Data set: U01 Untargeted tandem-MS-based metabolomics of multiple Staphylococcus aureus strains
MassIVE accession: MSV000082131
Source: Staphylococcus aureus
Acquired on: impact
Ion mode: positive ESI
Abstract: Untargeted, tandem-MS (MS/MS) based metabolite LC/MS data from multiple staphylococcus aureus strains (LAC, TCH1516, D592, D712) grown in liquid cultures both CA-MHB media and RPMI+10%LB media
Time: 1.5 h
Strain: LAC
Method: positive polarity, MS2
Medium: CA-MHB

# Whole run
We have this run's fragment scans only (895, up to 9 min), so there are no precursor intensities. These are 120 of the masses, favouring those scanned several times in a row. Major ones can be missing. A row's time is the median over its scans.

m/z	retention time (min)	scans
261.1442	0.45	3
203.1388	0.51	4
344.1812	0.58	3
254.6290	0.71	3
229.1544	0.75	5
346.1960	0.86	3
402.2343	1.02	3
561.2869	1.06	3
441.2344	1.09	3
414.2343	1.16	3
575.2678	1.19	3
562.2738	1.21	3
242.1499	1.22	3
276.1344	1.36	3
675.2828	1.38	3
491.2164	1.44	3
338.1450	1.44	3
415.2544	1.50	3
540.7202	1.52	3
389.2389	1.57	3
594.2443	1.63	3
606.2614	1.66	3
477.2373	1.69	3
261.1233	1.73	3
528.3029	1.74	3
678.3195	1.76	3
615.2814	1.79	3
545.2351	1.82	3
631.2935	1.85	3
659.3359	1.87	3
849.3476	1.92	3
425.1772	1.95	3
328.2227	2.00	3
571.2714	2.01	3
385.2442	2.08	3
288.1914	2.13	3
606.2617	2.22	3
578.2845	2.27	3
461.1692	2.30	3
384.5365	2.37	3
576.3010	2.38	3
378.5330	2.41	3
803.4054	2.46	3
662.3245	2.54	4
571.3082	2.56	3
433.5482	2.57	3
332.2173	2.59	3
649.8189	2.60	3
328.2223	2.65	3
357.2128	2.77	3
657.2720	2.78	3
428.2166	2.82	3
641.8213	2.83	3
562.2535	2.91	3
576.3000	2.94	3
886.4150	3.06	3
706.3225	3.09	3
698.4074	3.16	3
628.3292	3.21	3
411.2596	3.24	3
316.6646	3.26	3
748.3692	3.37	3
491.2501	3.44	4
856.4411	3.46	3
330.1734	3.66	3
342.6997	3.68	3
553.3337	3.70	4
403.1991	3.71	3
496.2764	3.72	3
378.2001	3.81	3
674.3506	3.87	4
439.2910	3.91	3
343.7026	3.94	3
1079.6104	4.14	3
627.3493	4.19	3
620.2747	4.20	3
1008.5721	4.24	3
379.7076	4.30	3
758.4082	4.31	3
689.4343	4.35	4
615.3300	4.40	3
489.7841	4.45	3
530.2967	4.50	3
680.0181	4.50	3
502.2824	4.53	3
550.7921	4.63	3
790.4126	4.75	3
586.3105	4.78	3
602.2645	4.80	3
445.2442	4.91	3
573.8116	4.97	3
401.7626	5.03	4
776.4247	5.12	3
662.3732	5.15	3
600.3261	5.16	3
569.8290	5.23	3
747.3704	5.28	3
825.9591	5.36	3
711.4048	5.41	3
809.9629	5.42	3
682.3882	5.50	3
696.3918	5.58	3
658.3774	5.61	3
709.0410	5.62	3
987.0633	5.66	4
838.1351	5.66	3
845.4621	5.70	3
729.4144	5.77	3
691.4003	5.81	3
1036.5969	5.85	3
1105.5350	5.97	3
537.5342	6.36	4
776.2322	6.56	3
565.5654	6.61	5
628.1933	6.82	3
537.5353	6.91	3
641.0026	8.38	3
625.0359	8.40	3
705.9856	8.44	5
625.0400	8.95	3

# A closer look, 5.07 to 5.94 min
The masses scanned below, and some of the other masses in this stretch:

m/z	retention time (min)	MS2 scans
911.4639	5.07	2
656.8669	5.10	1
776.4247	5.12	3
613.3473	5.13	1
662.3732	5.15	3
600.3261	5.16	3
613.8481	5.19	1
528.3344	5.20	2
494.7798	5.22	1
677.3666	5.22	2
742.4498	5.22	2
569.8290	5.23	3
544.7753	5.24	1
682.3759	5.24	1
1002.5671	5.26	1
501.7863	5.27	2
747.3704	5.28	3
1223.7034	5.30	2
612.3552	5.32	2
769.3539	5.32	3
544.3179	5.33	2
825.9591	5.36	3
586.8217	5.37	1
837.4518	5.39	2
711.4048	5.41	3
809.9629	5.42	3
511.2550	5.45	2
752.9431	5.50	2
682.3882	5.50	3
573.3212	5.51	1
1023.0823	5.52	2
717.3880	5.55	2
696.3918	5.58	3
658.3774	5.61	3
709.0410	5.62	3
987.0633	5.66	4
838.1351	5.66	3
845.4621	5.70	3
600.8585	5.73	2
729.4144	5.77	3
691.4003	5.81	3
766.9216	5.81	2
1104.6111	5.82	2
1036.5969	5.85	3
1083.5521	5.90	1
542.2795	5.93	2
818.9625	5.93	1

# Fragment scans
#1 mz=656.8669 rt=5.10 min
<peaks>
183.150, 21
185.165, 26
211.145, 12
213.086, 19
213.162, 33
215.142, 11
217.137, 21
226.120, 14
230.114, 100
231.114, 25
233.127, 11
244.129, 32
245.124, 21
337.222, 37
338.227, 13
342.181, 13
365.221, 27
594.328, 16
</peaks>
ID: Unassigned.

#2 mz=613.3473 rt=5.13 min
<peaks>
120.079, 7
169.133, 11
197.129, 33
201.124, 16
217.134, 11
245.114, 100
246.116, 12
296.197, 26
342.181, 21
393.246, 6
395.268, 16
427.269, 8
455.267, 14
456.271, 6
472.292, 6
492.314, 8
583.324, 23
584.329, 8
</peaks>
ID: Best ion formula, uncertain: C29H49N4O10+.
Annotated peaks:
- 492.314: C24H46NO9+
- 455.267: C18H39N4O9+
- 245.114: C10H17N2O5+
- 201.124: C9H17N2O3+
- 197.129: C10H17N2O2+
- 169.133: C9H17N2O+
- 120.079: C8H10N+

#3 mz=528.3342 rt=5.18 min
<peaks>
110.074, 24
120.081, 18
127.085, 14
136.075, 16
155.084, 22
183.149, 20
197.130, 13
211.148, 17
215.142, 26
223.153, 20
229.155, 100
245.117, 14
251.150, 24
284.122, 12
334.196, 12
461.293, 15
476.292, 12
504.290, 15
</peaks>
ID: Fragments with one fitting formula: 120.081 C8H10N+. Possible markers: 120.081 (phenylalanine immonium).

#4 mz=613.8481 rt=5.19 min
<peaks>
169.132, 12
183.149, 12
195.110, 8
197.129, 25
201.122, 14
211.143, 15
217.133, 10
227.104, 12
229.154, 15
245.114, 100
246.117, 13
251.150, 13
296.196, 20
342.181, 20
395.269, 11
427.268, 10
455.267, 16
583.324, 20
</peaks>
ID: Unknown.

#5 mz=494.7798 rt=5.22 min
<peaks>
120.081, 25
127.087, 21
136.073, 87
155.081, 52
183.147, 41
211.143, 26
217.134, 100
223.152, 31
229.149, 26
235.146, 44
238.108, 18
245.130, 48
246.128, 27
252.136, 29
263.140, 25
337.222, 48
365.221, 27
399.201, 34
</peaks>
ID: Fragments with one fitting formula: 127.087 C6H11N2O+, 120.081 C8H10N+. Possible markers: 120.081 (phenylalanine immonium).

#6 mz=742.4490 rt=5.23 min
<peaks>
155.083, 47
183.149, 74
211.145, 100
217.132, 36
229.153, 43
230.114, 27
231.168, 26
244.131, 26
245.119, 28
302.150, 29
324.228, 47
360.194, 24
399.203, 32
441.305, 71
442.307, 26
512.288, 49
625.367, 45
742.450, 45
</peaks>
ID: Tentatively CCC(C)C(NC(=O)C(NC(=O)C1CCCN1C(=O)C(Cc1ccccc1)NC(=O)C1CCCN1C(=O)CN)C(C)CC)C(=O)NC(C(=O)O)C(C)C or a related isomer (C38H59N7O8, [M+H]+). Likely class: Polypeptides.
Chance of each structure for C38H59N7O8 [M+H]+:
- 0.23 CCC(C)C(NC(=O)C(NC(=O)C1CCCN1C(=O)C(Cc1ccccc1)NC(=O)C1CCCN1C(=O)CN)C(C)CC)C(=O)NC(C(=O)O)C(C)C
- 0.16 CCC(C)C(NC(=O)C1CCCN1C(=O)C(Cc1ccccc1)NC(=O)C1CCCN1C(=O)CN)C(=O)NC(CC(C)C)C(=O)NC(C(=O)O)C(C)C
- 0.61 not listed
Annotated peaks:
- 742.450: precursor
- 512.288: C27H38N5O5+
- 231.168: C11H23N2O3+
- 229.153: C11H21N2O3+
- 217.132: C13H17N2O+
- 211.145: C11H19N2O2+
- 183.149: C10H19N2O+

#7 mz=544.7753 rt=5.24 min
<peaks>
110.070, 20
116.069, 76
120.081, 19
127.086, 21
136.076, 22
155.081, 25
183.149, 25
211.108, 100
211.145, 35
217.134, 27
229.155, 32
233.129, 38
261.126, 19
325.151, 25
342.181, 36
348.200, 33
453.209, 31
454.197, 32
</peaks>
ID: Fragments with one fitting formula: 120.081 C8H10N+, 116.069 C5H10NO2+. Possible markers: 120.081 (phenylalanine immonium).

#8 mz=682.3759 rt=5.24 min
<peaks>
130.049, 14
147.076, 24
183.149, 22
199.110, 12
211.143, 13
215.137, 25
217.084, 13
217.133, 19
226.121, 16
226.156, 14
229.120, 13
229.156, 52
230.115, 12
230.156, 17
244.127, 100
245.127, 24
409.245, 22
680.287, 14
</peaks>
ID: Best ion formula, uncertain: C31H52N7O10+.
Annotated peaks:
- 245.127: C14H17N2O2+
- 226.121: C15H16NO+
- 217.133: C13H17N2O+
- 215.137: C10H19N2O3+
- 211.143: C11H19N2O2+
- 199.110: C14H15O+
- 183.149: C10H19N2O+
- 147.076: C5H11N2O3+
- 130.049: C5H8NO3+

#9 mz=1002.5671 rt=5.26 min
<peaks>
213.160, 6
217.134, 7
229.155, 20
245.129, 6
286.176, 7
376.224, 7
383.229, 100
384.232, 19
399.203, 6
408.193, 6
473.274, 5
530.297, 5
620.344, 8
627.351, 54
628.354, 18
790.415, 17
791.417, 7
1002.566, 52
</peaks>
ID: Ion C52H76N9O11+, likely [M+H]+ of C52H75N9O11; structure open.
Annotated peaks:
- 1002.566: precursor
- 229.155: C11H21N2O3+
- 217.134: C13H17N2O+
- 213.160: C11H21N2O2+

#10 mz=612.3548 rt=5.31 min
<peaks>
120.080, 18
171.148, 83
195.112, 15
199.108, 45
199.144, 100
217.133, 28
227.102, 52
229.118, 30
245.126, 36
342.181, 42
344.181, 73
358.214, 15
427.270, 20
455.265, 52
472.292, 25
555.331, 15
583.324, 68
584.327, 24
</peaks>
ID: Fragments with one fitting formula: 120.080 C8H10N+. Possible markers: 120.080 (phenylalanine immonium).

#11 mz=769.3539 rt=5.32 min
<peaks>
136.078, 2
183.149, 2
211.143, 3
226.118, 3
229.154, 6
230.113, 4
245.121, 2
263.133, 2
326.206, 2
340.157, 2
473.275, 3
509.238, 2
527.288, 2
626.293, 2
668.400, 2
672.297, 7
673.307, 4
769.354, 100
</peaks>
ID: Ion C39H50N6NaO9+, likely [M+Na]+ of C39H50N6O9; structure open. Likely class: Polypeptides. This ion alone may not settle the call.
Annotated peaks:
- 769.354: precursor
- 183.149: C10H19N2O+

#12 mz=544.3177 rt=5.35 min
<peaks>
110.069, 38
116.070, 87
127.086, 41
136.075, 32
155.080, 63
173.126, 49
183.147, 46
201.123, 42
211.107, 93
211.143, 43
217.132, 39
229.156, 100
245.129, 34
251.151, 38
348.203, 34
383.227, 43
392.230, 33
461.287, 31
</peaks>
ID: Fragments with one fitting formula: 116.070 C5H10NO2+.

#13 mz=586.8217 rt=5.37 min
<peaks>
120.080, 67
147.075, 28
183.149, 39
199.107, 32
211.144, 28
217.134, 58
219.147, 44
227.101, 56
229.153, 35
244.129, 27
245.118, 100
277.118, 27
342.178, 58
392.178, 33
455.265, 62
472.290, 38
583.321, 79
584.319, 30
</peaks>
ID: Fragments with one fitting formula: 147.075 C5H11N2O3+.

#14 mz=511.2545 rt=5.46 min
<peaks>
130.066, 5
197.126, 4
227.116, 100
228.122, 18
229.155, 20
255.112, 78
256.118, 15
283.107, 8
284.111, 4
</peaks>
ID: Ion C27H35N4O6+, likely [M+H]+ of C27H34N4O6; structure open. A better scan would help confirm this.
Annotated peaks:
- 284.111: C13H18NO6+
- 283.107: C16H15N2O3+
- 255.112: C15H15N2O2+
- 229.155: C11H21N2O3+
- 227.116: C14H15N2O+
- 197.126: C10H17N2O2+
- 130.066: C9H8N+

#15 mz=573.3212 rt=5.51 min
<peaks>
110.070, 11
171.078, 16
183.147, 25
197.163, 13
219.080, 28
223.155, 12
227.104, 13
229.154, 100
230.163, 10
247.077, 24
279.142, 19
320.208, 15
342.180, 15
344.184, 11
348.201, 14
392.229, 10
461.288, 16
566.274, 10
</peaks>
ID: Best ion formula, uncertain: C25H45N6O9+. The call may need more than this one scan.
Annotated peaks:
- 320.208: C16H26N5O2+
- 230.163: C14H20N3+
- 229.154: C11H21N2O3+
- 223.155: C11H19N4O+
- 219.080: C16H11O+
- 183.147: C10H19N2O+
- 110.070: C5H8N3+

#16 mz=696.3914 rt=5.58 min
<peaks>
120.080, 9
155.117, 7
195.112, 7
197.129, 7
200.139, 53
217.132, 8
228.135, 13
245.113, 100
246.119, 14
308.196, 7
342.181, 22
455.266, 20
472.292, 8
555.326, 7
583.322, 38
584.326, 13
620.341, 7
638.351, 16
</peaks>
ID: Fragments with one fitting formula: 120.080 C8H10N+.

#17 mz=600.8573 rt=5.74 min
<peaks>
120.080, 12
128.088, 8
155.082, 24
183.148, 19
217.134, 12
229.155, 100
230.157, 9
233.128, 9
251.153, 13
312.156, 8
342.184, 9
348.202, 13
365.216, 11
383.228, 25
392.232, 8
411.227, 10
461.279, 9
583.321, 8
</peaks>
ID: Fragments with one fitting formula: 120.080 C8H10N+.

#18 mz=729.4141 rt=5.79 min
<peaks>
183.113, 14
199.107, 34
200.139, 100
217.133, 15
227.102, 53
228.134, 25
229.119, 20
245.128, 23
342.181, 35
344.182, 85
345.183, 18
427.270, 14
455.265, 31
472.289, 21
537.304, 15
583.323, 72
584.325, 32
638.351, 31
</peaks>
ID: Losses from the precursor: C3H9NO2 to 638.351.

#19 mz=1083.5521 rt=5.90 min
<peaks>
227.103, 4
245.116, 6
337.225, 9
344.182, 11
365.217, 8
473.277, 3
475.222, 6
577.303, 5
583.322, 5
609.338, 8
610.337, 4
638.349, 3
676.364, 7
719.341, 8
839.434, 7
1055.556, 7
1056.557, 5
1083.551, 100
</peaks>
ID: Losses from the precursor: CO to 1055.556.

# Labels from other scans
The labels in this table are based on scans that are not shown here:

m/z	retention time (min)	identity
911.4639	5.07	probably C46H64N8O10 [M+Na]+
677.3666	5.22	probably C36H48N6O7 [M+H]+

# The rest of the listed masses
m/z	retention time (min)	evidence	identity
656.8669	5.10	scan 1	unknown
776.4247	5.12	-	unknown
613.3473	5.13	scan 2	tentatively C29H49N4O10+
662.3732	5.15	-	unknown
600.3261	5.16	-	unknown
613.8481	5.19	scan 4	unknown
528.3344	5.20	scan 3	unknown
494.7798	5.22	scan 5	unknown
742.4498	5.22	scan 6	tentatively CCC(C)C(NC(=O)C(NC(=O)C1CCCN1C(=O)C(Cc1ccccc1)NC(=O)C1CCCN1C(=O)CN)C(C)CC)C(=O)NC(C(=O)O)C(C)C or an isomer, C38H59N7O8 [M+H]+
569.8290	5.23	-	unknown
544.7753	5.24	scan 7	unknown
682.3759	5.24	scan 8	tentatively C31H52N7O10+
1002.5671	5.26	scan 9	probably C52H75N9O11 [M+H]+
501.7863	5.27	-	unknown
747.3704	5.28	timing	probably [M+H]+ of the molecule that gives 769.3539 (C39H50N6O9)
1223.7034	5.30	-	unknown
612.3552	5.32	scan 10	unknown
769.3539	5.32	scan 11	probably C39H50N6O9 [M+Na]+
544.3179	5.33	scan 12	unknown
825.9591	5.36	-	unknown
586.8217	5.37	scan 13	unknown
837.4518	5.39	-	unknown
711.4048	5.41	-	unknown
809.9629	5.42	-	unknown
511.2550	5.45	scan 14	probably C27H34N4O6 [M+H]+
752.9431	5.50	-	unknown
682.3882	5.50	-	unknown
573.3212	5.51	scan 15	tentatively C25H45N6O9+
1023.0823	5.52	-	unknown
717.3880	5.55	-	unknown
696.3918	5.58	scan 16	unknown
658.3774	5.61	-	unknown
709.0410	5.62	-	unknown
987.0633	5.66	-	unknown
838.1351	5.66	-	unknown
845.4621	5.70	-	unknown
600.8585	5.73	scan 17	unknown
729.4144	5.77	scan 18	unknown
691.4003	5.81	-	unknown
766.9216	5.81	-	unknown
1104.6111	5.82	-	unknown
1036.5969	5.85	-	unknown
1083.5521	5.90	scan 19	unknown
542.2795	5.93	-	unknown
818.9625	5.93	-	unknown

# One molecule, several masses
- At 5.32 min, 2 masses probably come from one molecule, C39H50N6O9: 769.3539 [M+Na]+ and 747.3704 [M+H]+.